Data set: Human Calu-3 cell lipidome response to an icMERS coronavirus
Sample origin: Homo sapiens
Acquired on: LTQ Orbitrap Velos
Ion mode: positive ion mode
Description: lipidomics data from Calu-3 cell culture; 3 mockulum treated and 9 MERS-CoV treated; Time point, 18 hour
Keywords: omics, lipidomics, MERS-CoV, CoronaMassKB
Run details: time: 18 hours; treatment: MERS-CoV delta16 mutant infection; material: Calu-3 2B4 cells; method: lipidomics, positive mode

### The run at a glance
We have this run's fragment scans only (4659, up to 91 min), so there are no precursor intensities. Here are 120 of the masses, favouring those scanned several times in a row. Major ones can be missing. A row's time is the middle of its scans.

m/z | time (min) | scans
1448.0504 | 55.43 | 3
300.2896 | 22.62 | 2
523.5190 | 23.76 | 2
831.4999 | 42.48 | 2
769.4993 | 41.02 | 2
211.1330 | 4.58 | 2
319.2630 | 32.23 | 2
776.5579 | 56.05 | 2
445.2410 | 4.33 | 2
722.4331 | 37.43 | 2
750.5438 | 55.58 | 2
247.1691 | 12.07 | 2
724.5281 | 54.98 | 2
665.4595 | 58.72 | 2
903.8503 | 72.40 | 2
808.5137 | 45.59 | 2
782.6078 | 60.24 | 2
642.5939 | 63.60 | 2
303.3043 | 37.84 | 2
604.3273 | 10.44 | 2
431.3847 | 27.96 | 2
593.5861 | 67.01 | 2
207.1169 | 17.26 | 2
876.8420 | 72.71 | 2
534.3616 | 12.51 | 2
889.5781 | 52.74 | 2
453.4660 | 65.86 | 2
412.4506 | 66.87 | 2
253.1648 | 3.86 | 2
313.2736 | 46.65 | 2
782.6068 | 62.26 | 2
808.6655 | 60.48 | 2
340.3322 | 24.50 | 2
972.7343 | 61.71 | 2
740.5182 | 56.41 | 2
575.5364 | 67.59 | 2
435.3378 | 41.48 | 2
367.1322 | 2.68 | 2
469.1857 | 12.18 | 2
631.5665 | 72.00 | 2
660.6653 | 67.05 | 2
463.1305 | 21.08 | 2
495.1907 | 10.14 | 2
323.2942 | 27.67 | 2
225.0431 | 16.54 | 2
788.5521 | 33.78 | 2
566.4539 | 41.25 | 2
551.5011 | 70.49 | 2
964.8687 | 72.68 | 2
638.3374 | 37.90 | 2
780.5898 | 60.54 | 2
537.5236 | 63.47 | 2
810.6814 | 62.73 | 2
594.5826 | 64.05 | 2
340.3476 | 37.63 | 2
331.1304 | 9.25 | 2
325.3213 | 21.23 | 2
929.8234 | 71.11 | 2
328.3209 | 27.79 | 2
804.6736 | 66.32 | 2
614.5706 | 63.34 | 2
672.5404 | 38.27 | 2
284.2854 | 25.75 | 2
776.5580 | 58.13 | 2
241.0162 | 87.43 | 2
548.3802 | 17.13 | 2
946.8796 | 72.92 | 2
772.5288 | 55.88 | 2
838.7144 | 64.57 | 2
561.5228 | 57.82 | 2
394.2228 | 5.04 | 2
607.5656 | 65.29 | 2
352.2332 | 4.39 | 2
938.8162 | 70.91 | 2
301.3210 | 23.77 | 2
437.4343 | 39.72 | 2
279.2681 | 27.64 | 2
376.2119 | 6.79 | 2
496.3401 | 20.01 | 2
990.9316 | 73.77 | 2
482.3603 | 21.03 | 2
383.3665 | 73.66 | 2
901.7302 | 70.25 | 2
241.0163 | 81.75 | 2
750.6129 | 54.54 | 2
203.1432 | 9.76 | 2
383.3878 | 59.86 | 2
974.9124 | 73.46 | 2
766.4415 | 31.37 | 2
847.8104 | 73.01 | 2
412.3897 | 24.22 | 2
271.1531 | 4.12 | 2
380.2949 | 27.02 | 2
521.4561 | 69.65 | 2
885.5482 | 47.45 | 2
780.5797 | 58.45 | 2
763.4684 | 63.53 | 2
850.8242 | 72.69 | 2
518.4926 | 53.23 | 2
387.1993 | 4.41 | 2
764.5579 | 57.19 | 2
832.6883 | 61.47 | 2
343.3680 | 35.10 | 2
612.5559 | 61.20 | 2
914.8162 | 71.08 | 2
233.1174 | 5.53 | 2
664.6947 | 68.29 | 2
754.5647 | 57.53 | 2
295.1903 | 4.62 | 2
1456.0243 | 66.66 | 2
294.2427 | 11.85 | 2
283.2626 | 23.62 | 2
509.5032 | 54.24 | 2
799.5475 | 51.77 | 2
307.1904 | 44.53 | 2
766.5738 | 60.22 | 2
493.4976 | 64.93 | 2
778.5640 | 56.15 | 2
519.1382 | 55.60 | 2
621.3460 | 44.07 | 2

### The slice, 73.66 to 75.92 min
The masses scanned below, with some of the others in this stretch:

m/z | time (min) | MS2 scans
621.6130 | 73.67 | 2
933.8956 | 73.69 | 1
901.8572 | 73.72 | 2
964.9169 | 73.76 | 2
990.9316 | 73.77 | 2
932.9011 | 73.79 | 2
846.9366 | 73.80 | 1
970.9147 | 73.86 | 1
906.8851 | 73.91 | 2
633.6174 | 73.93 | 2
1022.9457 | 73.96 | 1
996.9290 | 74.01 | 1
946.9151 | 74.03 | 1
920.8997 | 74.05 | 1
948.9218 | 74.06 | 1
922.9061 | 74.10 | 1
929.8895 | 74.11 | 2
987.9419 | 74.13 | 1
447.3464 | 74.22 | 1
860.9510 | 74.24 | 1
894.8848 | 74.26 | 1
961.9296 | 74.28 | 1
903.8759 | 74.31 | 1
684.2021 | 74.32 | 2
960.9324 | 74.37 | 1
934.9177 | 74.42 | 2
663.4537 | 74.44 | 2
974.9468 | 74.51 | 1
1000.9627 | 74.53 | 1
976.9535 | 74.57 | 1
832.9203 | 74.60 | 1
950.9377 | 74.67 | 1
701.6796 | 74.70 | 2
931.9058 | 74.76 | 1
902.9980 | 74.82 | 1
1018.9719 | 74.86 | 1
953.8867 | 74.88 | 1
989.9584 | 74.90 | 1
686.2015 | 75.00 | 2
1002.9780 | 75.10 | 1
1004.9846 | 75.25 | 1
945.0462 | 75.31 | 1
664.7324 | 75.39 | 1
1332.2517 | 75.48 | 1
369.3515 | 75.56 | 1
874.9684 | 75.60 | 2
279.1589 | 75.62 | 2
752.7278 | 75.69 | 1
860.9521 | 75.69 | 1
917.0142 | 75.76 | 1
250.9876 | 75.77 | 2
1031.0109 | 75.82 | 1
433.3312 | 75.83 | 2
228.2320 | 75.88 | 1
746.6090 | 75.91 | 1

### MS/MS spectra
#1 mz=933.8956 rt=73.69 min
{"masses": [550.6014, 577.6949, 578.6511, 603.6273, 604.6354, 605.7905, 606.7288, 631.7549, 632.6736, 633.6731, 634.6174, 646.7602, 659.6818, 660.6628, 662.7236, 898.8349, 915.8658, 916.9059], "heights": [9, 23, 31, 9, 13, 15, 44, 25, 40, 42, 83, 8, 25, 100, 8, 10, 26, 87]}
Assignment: Best ion formula, uncertain: C59H117N2O5+. A better scan would help confirm this.

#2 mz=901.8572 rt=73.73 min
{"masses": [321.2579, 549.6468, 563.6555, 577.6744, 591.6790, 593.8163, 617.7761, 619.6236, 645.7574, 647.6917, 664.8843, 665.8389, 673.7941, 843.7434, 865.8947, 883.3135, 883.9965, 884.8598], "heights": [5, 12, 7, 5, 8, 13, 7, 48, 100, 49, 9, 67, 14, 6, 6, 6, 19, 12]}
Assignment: Best ion formula, uncertain: C59H113O5+. A better scan would help confirm this.

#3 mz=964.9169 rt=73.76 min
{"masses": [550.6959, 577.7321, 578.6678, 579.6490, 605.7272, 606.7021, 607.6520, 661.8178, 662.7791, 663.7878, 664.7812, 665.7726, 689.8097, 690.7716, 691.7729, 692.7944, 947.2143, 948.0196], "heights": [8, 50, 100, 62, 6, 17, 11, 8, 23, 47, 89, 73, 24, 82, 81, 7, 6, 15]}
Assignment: Best ion formula, uncertain: C61H120NO6+. What was isolated is the M+2 isotope of that ion.

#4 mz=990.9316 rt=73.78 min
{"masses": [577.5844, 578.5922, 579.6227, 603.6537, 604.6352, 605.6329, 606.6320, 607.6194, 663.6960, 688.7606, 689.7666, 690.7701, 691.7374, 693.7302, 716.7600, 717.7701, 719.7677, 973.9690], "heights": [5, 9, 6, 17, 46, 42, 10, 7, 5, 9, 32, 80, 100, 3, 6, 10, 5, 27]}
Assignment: Best ion formula, uncertain: C63H122NO6+. What was isolated is the M+2 isotope of that ion.

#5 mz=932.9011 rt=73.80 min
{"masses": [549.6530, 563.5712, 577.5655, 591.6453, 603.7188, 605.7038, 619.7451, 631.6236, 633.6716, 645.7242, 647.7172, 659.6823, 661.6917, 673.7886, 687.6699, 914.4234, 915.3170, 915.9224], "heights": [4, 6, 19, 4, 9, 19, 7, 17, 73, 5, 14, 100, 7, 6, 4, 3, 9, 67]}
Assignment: Best ion formula, uncertain: C60H118NO5+.

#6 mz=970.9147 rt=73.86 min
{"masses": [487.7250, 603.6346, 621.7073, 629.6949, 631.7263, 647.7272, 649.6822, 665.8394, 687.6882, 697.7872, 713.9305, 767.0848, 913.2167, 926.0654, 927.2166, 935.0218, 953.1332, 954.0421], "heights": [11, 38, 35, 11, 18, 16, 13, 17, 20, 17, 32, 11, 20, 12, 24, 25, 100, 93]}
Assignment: Best ion formula, uncertain: C63H120NO5+. A better scan would help confirm this.

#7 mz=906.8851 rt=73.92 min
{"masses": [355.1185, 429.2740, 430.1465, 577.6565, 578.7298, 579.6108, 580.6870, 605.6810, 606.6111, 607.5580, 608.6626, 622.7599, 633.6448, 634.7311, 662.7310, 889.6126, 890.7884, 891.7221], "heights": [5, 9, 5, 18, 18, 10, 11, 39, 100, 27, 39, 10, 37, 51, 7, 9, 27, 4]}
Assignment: Best ion formula, uncertain: C58H116NO5+. A better scan would help confirm this.

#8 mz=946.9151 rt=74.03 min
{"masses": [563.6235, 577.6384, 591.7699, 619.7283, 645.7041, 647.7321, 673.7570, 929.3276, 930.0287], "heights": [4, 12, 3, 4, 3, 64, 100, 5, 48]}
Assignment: Best ion formula, uncertain: C61H120NO5+. Estimated probability 0.73.
Annotated peaks:
m/z 673.7570 C48H97+

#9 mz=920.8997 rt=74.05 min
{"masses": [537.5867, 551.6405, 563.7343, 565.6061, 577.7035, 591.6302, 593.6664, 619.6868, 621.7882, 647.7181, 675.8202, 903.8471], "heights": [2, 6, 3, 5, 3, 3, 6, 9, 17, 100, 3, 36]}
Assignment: Best ion formula, uncertain: C59H118NO5+. A better scan would help confirm this.

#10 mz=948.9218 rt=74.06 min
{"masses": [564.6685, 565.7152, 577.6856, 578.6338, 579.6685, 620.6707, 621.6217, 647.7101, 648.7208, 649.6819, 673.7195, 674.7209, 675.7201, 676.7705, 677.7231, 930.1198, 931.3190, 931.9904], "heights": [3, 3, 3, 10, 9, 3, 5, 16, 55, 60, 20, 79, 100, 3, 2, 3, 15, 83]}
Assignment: Best ion formula, uncertain: C61H120NO5+. What was isolated is the M+2 isotope of that ion.

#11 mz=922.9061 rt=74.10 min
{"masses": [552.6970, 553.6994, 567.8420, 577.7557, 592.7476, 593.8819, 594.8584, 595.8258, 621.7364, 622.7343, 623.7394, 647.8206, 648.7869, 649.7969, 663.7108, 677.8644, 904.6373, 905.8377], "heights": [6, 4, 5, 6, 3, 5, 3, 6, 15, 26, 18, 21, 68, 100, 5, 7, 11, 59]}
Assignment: Best ion formula, uncertain: C59H118NO5+. What was isolated is the M+2 isotope of that ion.

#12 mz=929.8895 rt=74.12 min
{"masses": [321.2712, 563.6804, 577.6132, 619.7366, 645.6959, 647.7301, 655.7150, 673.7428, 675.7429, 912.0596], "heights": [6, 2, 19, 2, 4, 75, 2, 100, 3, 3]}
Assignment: Best ion formula, uncertain: C61H117O5+. A better scan would help confirm this.

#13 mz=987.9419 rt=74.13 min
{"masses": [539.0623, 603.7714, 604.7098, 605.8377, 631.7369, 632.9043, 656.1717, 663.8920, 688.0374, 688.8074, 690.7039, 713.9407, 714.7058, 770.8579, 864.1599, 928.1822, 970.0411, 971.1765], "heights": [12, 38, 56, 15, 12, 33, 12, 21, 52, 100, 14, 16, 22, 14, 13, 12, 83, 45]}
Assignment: Best ion formula, uncertain: C63H123N2O5+. This ion alone may not settle the call.

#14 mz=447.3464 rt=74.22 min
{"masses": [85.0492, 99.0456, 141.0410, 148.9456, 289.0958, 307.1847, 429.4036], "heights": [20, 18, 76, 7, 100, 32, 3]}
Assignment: Best ion formula, uncertain: C28H47O4+. A better scan would help confirm this. Some main peaks are unassigned, so the spectrum may be mixed.

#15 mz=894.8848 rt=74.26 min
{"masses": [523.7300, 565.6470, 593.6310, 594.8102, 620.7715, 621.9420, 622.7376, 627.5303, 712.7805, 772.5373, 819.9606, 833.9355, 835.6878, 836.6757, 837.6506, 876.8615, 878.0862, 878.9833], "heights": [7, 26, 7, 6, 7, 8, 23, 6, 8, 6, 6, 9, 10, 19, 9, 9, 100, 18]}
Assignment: Best ion formula, uncertain: C57H116NO5+. A better scan would help confirm this. Some main peaks are unassigned, so the spectrum may be mixed.

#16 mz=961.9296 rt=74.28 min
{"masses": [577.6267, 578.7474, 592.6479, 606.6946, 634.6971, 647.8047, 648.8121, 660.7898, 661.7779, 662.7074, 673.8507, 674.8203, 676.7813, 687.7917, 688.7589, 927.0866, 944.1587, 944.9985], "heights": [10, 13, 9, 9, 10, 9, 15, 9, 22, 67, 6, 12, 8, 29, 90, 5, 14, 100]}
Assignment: Best ion formula, uncertain: C62H122NO5+. What was isolated is the M+1 isotope of that ion.

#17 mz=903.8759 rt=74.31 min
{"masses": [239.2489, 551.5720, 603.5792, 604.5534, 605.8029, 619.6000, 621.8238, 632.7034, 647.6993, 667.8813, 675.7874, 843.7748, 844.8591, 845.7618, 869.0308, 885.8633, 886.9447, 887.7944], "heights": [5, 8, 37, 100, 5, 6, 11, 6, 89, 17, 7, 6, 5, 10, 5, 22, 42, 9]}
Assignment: Best ion formula, uncertain: C59H115O5+. A better scan would help confirm this. Some main peaks are unassigned, so the spectrum may be mixed.

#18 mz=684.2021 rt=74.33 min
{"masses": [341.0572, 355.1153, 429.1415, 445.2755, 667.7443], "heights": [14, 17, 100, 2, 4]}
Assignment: Reads as siloxane background ion. A better scan would help confirm this. Estimated probability 0.93.

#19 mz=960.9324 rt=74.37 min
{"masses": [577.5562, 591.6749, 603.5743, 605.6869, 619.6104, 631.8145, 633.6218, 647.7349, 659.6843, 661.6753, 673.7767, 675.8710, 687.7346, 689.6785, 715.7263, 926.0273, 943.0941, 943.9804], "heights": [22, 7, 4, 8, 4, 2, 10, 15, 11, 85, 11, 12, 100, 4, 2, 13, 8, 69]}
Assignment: Best ion formula, uncertain: C62H122NO5+.

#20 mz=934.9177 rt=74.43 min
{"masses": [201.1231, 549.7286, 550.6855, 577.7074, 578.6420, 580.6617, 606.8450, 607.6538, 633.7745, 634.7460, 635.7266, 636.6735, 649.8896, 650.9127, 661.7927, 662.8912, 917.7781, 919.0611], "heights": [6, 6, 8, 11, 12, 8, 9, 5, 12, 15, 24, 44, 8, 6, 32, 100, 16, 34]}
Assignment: Best ion formula, uncertain: C60H120NO5+. A better scan would help confirm this.

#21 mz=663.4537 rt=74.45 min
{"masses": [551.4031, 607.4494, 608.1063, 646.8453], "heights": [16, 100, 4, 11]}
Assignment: Composition C42H64O4P+; not identified further. A better scan would help confirm this. Some main peaks are unassigned, so the spectrum may be mixed.

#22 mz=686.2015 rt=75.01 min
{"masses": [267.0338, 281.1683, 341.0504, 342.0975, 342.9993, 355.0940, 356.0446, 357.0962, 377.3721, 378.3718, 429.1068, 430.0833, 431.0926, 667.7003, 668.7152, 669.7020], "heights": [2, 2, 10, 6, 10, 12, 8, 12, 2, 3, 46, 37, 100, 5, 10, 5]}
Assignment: Reads as siloxane background ion. A better scan would help confirm this. Estimated probability 0.93.

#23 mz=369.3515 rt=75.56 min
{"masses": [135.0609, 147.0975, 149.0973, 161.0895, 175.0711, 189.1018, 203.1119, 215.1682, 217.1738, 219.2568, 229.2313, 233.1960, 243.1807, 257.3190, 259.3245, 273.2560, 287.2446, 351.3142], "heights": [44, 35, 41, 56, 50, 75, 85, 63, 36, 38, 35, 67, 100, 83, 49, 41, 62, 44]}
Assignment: Composition C27H45+; not identified further. A better scan would help confirm this. Some main peaks are unassigned, so the spectrum may be mixed.

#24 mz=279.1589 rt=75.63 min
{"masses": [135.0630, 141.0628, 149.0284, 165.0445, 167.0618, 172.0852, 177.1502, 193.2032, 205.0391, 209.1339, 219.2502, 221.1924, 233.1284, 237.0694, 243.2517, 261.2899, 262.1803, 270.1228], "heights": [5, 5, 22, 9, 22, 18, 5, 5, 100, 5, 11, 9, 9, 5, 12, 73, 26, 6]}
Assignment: Composition C16H23O4+; not identified further. A better scan would help confirm this. Some main peaks are unassigned, so the spectrum may be mixed.

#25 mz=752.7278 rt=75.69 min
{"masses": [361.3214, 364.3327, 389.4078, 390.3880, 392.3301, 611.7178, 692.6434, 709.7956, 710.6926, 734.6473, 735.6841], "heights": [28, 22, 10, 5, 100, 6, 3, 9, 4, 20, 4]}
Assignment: Best ion formula, uncertain: C51H94NO2+. Estimated probability 0.64.
Annotated peaks:
m/z 392.3301 C28H42N+

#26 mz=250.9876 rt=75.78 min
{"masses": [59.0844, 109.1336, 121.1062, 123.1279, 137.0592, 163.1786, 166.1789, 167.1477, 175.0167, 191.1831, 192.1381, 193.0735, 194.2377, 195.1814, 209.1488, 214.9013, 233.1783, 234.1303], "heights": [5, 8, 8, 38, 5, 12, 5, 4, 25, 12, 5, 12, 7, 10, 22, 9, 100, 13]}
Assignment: Reads as inorganic or metal-containing ion. A better scan would help confirm this. Estimated probability 0.78.

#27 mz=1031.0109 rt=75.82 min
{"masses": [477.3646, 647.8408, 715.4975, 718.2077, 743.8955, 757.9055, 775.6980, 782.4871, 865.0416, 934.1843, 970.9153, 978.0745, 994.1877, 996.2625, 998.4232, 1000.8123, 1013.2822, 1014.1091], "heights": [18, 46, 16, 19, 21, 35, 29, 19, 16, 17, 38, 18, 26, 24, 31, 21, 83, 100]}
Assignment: Best ion formula, uncertain: C67H132NO5+. A better scan would help confirm this.

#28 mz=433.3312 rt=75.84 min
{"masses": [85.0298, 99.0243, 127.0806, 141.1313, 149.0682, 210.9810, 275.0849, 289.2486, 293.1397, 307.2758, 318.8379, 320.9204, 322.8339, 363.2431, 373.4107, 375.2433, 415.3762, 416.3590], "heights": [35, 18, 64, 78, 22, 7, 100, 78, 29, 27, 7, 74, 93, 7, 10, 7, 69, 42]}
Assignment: Best ion formula, uncertain: C27H45O4+. Some main peaks are unassigned, so the spectrum may be mixed.

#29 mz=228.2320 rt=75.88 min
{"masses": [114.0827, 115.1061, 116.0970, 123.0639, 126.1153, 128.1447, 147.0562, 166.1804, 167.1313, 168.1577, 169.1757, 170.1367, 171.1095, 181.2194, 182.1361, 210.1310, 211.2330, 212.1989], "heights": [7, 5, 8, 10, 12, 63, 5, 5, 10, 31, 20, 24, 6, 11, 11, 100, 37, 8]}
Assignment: Best ion formula, uncertain: C14H30NO+. Some main peaks are unassigned, so the spectrum may be mixed.

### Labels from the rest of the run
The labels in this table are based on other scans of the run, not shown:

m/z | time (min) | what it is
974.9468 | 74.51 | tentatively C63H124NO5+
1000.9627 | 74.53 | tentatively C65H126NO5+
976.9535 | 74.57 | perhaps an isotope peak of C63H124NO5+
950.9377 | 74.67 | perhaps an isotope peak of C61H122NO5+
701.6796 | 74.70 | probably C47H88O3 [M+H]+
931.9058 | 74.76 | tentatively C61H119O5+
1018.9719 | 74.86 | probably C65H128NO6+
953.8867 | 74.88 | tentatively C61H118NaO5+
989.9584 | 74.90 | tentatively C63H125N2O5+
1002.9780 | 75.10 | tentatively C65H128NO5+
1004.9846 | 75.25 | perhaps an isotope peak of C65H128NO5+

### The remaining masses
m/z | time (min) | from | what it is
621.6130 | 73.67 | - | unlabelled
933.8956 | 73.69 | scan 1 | tentatively C59H117N2O5+
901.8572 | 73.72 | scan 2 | tentatively C59H113O5+
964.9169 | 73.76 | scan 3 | perhaps an isotope peak of C61H120NO6+
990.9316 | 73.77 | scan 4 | perhaps an isotope peak of C63H122NO6+
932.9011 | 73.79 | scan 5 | tentatively C60H118NO5+
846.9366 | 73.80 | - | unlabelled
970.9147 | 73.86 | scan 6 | tentatively C63H120NO5+
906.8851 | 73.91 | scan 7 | tentatively C58H116NO5+
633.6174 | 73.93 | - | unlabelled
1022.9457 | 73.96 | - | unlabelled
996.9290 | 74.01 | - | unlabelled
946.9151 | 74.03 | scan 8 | tentatively C61H120NO5+
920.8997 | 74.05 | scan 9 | tentatively C59H118NO5+
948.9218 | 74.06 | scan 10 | perhaps an isotope peak of C61H120NO5+
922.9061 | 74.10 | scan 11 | perhaps an isotope peak of C59H118NO5+
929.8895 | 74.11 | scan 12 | tentatively C61H117O5+
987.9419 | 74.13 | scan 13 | tentatively C63H123N2O5+
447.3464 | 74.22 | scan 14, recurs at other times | tentatively C28H47O4+ (the spectrum may be mixed) (perhaps background, or a peak's tail)
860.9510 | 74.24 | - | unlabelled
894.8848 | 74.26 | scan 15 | tentatively C57H116NO5+ (the spectrum may be mixed)
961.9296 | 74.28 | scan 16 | perhaps an isotope peak of C62H122NO5+
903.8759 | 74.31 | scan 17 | tentatively C59H115O5+ (the spectrum may be mixed)
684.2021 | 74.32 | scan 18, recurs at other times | probably a siloxane background ion (perhaps background, or a peak's tail)
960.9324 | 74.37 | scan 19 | tentatively C62H122NO5+
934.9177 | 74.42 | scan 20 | tentatively C60H120NO5+
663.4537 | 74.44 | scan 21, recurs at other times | probably C42H64O4P+ (the spectrum may be mixed) (perhaps background, or a peak's tail)
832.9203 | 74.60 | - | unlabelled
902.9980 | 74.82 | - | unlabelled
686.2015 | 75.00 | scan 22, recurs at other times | probably a siloxane background ion (perhaps background, or a peak's tail)
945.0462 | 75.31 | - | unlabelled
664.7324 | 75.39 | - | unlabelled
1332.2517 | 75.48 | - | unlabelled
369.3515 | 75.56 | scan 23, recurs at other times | probably C27H45+ (the spectrum may be mixed) (perhaps background, or a peak's tail)
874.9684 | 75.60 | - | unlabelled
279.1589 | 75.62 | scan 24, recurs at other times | probably C16H23O4+ (the spectrum may be mixed) (perhaps background, or a peak's tail)
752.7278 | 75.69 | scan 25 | tentatively C51H94NO2+
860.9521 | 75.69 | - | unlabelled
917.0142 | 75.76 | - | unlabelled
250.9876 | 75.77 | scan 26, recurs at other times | probably an inorganic or metal-containing ion (perhaps background, or a peak's tail)
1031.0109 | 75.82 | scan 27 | tentatively C67H132NO5+
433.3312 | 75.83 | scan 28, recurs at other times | tentatively C27H45O4+ (the spectrum may be mixed) (perhaps background, or a peak's tail)
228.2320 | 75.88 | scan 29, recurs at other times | tentatively C14H30NO+ (the spectrum may be mixed) (perhaps background, or a peak's tail)
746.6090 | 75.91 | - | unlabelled